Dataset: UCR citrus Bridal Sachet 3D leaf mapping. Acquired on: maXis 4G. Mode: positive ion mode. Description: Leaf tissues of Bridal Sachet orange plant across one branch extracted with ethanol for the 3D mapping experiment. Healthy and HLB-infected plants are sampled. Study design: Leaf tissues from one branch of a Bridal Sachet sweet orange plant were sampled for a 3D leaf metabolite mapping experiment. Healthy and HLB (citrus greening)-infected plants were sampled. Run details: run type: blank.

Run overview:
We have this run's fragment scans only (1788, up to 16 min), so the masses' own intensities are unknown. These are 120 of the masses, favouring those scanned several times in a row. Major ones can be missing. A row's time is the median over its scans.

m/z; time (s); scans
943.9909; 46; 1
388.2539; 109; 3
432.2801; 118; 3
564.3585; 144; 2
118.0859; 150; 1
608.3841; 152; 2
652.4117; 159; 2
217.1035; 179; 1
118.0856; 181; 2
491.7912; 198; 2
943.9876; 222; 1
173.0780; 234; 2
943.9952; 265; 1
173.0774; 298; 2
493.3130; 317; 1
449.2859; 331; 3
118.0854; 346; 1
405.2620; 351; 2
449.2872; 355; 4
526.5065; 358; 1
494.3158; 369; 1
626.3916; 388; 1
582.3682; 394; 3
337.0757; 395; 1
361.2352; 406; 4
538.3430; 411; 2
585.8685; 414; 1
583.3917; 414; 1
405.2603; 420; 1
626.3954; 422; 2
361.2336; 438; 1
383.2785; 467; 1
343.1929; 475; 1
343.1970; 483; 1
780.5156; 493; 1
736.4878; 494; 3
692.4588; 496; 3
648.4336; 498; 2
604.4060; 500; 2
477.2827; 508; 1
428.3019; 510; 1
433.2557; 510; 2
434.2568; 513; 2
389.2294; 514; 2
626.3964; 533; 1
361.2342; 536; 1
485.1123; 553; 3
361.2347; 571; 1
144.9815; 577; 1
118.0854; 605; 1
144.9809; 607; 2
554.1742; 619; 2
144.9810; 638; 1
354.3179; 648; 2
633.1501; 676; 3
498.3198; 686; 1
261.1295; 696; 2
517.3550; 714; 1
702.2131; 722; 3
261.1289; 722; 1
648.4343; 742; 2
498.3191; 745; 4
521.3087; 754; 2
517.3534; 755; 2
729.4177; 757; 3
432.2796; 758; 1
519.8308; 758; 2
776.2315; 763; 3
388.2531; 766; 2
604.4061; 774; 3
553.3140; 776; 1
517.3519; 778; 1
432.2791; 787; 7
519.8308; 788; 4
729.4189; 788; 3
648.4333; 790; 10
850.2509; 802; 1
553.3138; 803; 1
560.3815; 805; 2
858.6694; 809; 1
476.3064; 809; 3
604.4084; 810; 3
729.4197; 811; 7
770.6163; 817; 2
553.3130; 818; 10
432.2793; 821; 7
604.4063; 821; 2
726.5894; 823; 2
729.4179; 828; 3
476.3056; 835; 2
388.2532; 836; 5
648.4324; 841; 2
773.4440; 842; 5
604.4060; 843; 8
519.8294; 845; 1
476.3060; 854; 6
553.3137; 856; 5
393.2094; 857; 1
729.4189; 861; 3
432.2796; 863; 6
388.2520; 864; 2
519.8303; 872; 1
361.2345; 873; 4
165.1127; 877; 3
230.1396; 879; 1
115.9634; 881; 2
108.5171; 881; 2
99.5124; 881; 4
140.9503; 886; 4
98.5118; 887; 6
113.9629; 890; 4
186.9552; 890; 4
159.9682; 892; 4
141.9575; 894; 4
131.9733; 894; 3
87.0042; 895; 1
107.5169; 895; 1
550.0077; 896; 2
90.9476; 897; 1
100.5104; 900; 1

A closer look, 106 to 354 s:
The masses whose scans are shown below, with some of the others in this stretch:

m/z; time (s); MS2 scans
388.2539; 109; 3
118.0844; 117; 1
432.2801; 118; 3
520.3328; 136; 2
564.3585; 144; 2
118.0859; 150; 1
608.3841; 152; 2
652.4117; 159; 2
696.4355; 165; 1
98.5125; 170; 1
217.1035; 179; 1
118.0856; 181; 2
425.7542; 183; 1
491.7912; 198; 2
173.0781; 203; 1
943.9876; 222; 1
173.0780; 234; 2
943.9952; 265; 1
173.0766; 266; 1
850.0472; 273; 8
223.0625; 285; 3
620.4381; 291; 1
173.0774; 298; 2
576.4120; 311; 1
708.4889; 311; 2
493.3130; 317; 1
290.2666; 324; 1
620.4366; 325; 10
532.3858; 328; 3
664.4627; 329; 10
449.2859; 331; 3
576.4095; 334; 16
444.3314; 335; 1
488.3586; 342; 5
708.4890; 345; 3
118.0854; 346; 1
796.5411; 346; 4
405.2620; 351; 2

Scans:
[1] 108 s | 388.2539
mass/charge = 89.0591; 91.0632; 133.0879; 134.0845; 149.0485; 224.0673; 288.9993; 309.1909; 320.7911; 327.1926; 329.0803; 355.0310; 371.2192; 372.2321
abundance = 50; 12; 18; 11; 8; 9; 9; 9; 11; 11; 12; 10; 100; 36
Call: Composition C16H38NO9+; not identified further. A better scan would help confirm this. Some main peaks are unassigned, so the spectrum may be mixed.

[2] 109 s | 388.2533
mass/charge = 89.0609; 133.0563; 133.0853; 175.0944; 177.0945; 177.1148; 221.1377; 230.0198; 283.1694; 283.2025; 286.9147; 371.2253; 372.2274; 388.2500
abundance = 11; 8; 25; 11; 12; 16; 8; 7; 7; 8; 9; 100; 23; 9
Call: Likely Octaethylene glycol, OCCOCCOCCOCCOCCOCCOCCOCCO (C16H34O9, [M+NH4]+). Confidence 0.85. Class: Organooxygen compounds. A better scan would help confirm this.
Candidates for C16H34O9 [M+NH4]+, with the chance of each: Octaethylene glycol, OCCOCCOCCOCCOCCOCCOCCOCCO (85%); something else (15%)
Assigned peaks: m/z 388.2500 C16H38NO9+ precursor; m/z 371.2253 C16H35O9+ (NH3 lost); m/z 175.0944 C8H15O4+; m/z 89.0609 C4H9O2+ (piece *CCOCCO)

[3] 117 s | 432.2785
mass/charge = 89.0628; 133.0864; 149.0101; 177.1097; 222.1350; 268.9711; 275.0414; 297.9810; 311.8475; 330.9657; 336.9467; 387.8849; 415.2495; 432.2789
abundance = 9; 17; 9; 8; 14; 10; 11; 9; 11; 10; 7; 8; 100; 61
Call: Likely Nonaethylene glycol, OCCOCCOCCOCCOCCOCCOCCOCCOCCO (C18H38O10, [M+NH4]+). A better scan would help confirm this. Confidence 0.81.
Candidates for C18H38O10 [M+NH4]+, with the chance of each: Nonaethylene glycol, OCCOCCOCCOCCOCCOCCOCCOCCOCCO (81%); something else (19%)
Assigned peaks: m/z 432.2789 C18H42NO10+ precursor; m/z 415.2495 C18H39O10+ (NH3 lost)

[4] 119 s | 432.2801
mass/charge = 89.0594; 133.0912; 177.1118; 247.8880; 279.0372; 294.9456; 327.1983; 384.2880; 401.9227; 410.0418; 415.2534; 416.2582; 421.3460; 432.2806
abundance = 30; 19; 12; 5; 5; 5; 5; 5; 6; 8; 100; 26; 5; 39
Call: Likely Nonaethylene glycol, OCCOCCOCCOCCOCCOCCOCCOCCOCCO (C18H38O10, [M+NH4]+). A better scan would help confirm this. Confidence 0.81.
Candidates for C18H38O10 [M+NH4]+, with the chance of each: Nonaethylene glycol, OCCOCCOCCOCCOCCOCCOCCOCCOCCO (81%); something else (19%)
Assigned peaks: m/z 432.2806 C18H42NO10+ precursor; m/z 415.2534 C18H39O10+ (NH3 lost); m/z 327.1983 C14H31O8+ (piece *OCCOCCOCCOCCOCCOCCOCCO); m/z 89.0594 C4H9O2+ (piece *CCOCCO)

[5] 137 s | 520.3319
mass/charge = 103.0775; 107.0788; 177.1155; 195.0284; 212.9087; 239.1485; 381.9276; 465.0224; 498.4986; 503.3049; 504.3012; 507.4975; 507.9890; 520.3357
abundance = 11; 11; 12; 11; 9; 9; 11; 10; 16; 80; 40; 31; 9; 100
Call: Tentative composition C22H50NO12+. A better scan would help confirm this.

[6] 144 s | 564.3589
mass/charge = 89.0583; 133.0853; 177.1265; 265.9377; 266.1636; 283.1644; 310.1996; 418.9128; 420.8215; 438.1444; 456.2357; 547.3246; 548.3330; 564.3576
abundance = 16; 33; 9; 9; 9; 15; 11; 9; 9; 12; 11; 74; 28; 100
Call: Composition C24H54NO13+; not identified further. A better scan would help confirm this.

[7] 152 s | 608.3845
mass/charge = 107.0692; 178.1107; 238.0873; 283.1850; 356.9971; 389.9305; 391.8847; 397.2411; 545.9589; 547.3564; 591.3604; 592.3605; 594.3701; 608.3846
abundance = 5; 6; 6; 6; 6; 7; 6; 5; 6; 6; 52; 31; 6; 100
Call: Composition C26H58NO14+; not identified further. A better scan would help confirm this.

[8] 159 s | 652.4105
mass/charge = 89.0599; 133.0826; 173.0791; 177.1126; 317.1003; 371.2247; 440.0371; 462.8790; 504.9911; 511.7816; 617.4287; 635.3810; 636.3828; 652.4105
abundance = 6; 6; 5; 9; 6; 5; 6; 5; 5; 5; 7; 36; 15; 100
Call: Tentative composition C28H62NO15+. Confidence 0.74.
Assigned peaks: m/z 652.4105 C28H62NO15+ precursor; m/z 635.3810 C28H59O15+ (NH3 lost); m/z 371.2247 C16H35O9+; m/z 317.1003 C17H17O6+; m/z 173.0791 C8H13O4+; m/z 89.0599 C4H9O2+

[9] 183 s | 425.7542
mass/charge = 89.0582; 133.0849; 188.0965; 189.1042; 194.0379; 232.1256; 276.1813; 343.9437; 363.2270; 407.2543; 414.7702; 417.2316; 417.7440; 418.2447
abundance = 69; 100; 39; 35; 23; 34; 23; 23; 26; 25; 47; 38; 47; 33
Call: By mass alone: 89.0582 C4H9O2+. Possible markers: 89.0582 (polyethylene glycol unit).

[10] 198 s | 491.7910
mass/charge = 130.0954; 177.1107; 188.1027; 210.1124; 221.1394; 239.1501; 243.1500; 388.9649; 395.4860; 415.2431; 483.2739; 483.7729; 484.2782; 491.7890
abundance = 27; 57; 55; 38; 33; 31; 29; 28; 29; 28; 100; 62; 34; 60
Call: Unassigned.

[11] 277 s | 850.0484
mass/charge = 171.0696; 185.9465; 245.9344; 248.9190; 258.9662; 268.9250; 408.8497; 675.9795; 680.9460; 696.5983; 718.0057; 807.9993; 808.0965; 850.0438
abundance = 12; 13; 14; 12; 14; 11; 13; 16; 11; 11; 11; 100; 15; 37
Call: Losses from the precursor: C3H6 to 807.9993, C5H8O4 to 718.0057.

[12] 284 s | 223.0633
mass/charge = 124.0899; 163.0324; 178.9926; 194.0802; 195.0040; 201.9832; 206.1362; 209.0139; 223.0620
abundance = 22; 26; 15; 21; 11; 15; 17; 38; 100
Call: Probably not a sample metabolite as such: iron adduct ion, FeC7H19O4+. A better scan would help confirm this. Confidence 0.77.

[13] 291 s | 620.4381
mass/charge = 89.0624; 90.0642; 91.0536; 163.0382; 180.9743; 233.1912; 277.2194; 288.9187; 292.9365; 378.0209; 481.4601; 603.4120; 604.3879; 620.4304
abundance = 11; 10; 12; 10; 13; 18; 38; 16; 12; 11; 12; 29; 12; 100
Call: Tentative composition C32H62NO10+.

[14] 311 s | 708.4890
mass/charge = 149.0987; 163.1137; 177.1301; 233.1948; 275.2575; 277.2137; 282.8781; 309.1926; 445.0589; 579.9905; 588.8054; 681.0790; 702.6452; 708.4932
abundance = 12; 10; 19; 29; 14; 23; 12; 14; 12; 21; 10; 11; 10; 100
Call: Tentative composition C36H70NO12+. The call may need more than this one scan.

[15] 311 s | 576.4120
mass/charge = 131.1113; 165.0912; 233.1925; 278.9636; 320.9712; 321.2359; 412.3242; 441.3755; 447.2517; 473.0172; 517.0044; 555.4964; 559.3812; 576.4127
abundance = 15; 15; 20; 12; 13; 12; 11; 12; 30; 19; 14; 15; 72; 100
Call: Losses from the precursor: NH3 to 559.3812.

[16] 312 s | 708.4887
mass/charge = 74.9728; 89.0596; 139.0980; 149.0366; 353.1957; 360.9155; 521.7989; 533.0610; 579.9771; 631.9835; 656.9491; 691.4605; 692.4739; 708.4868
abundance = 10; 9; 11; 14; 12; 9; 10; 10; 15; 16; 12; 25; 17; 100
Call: Losses from the precursor: NH3 to 691.4605. By mass alone: 89.0596 C4H9O2+. Possible markers: 89.0596 (polyethylene glycol unit).

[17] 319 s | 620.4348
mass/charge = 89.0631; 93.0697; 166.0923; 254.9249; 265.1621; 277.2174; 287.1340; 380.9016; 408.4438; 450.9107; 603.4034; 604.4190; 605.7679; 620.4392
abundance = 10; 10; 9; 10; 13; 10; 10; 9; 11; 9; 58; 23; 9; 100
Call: Losses from the precursor: NH3 to 603.4034. By mass alone: 93.0697 C7H9+.

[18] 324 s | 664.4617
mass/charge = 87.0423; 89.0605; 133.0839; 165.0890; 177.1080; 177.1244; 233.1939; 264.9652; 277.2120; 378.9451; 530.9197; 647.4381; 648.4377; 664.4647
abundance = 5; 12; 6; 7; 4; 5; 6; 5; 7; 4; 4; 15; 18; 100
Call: By mass alone: 89.0605 C4H9O2+, 87.0423 C4H7O2+. Possible markers: 89.0605 (polyethylene glycol unit).

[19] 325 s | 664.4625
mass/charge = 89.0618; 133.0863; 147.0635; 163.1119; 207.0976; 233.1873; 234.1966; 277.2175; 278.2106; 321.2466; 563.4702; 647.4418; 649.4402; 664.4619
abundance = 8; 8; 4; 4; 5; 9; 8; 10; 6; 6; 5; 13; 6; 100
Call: Tentative composition C34H66NO11+.

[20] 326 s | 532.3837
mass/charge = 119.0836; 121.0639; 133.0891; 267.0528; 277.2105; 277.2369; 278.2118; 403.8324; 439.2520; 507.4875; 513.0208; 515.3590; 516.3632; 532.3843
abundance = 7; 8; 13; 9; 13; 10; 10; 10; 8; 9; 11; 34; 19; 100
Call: Losses from the precursor: NH3 to 515.3590.

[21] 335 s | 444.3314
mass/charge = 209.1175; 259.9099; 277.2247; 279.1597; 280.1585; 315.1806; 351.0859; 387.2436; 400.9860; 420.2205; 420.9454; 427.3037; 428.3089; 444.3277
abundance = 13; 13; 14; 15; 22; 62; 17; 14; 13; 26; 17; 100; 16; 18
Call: Losses from the precursor: NH3 to 427.3037. Tentative formulas, best first: C24H46NO6+ 0.37.

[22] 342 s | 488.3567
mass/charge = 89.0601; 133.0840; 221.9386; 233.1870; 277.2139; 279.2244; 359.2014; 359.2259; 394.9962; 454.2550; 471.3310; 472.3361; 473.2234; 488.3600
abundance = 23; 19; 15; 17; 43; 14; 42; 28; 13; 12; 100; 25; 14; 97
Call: Tentative composition C26H50NO7+. The call may need more than this one scan.

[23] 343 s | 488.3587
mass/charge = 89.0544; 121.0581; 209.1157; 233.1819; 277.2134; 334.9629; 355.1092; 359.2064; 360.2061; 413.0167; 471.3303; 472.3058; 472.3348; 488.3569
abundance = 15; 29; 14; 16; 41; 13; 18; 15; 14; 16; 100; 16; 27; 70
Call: Losses from the precursor: NH3 to 471.3303.

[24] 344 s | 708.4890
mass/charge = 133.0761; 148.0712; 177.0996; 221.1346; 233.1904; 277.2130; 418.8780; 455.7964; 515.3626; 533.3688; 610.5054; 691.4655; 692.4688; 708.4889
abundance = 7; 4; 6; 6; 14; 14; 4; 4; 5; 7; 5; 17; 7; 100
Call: Unassigned.

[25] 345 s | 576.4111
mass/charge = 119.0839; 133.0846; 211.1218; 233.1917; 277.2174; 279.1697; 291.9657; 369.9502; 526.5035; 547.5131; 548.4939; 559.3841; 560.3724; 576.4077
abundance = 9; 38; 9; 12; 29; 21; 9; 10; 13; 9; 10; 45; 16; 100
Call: Losses from the precursor: NH3 to 559.3841.

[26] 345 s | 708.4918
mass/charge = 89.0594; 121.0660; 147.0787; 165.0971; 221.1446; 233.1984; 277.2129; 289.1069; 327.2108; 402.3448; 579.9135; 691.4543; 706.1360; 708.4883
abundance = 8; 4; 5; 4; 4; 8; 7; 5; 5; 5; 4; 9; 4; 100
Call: Tentative composition C36H70NO12+. The call may need more than this one scan.

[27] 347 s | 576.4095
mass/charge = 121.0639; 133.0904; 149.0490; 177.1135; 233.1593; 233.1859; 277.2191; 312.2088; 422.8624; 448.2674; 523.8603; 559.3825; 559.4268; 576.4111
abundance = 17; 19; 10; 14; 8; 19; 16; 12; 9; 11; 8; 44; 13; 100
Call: Composition C30H58NO9+; not identified further. A better scan would help confirm this.

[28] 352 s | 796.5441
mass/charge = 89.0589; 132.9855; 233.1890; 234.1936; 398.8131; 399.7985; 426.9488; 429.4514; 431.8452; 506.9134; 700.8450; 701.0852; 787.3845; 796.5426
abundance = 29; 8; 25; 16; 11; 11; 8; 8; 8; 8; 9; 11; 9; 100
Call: By mass alone: 89.0589 C4H9O2+. Possible markers: 89.0589 (polyethylene glycol unit).

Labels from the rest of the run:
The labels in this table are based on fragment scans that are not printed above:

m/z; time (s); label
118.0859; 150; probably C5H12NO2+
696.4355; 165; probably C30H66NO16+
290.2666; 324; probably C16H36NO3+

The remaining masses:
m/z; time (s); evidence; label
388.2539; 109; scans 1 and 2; likely Octaethylene glycol, C16H34O9 [M+NH4]+, usually a lab contaminant
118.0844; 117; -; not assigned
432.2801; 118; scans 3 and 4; likely Nonaethylene glycol, C18H38O10 [M+NH4]+, usually a lab contaminant
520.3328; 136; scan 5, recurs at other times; tentatively C22H50NO12+ (perhaps background, or a peak's tail)
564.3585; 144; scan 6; probably C24H54NO13+
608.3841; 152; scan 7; probably C26H58NO14+
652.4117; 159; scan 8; tentatively C28H62NO15+
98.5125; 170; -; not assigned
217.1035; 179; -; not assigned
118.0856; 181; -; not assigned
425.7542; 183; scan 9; not assigned
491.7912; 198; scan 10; not assigned
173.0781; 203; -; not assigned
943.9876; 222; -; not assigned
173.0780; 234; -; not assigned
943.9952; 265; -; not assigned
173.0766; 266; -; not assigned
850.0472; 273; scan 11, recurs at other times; not assigned (perhaps background, or a peak's tail)
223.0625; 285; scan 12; probably an iron adduct ion
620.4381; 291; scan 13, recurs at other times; tentatively C32H62NO10+ (perhaps background, or a peak's tail)
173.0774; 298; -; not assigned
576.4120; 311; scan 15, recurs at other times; not assigned (perhaps background, or a peak's tail)
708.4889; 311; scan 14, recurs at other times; tentatively C36H70NO12+ (perhaps background, or a peak's tail)
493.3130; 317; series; probably an ethoxylated polymer, in a series with steps of C2H4O
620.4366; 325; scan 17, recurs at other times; not assigned (perhaps background, or a peak's tail)
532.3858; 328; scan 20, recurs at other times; not assigned (perhaps background, or a peak's tail)
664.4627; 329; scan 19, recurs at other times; tentatively C34H66NO11+ (perhaps background, or a peak's tail)
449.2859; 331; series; probably an ethoxylated polymer, in a series with steps of C2H4O
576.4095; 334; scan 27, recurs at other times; probably C30H58NO9+ (perhaps background, or a peak's tail)
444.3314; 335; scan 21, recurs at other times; not assigned (perhaps background, or a peak's tail)
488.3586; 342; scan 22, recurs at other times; tentatively C26H50NO7+ (perhaps background, or a peak's tail)
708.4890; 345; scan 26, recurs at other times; tentatively C36H70NO12+ (perhaps background, or a peak's tail)
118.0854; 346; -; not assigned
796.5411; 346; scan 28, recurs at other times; not assigned (perhaps background, or a peak's tail)
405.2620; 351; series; probably an ethoxylated polymer, in a series with steps of C2H4O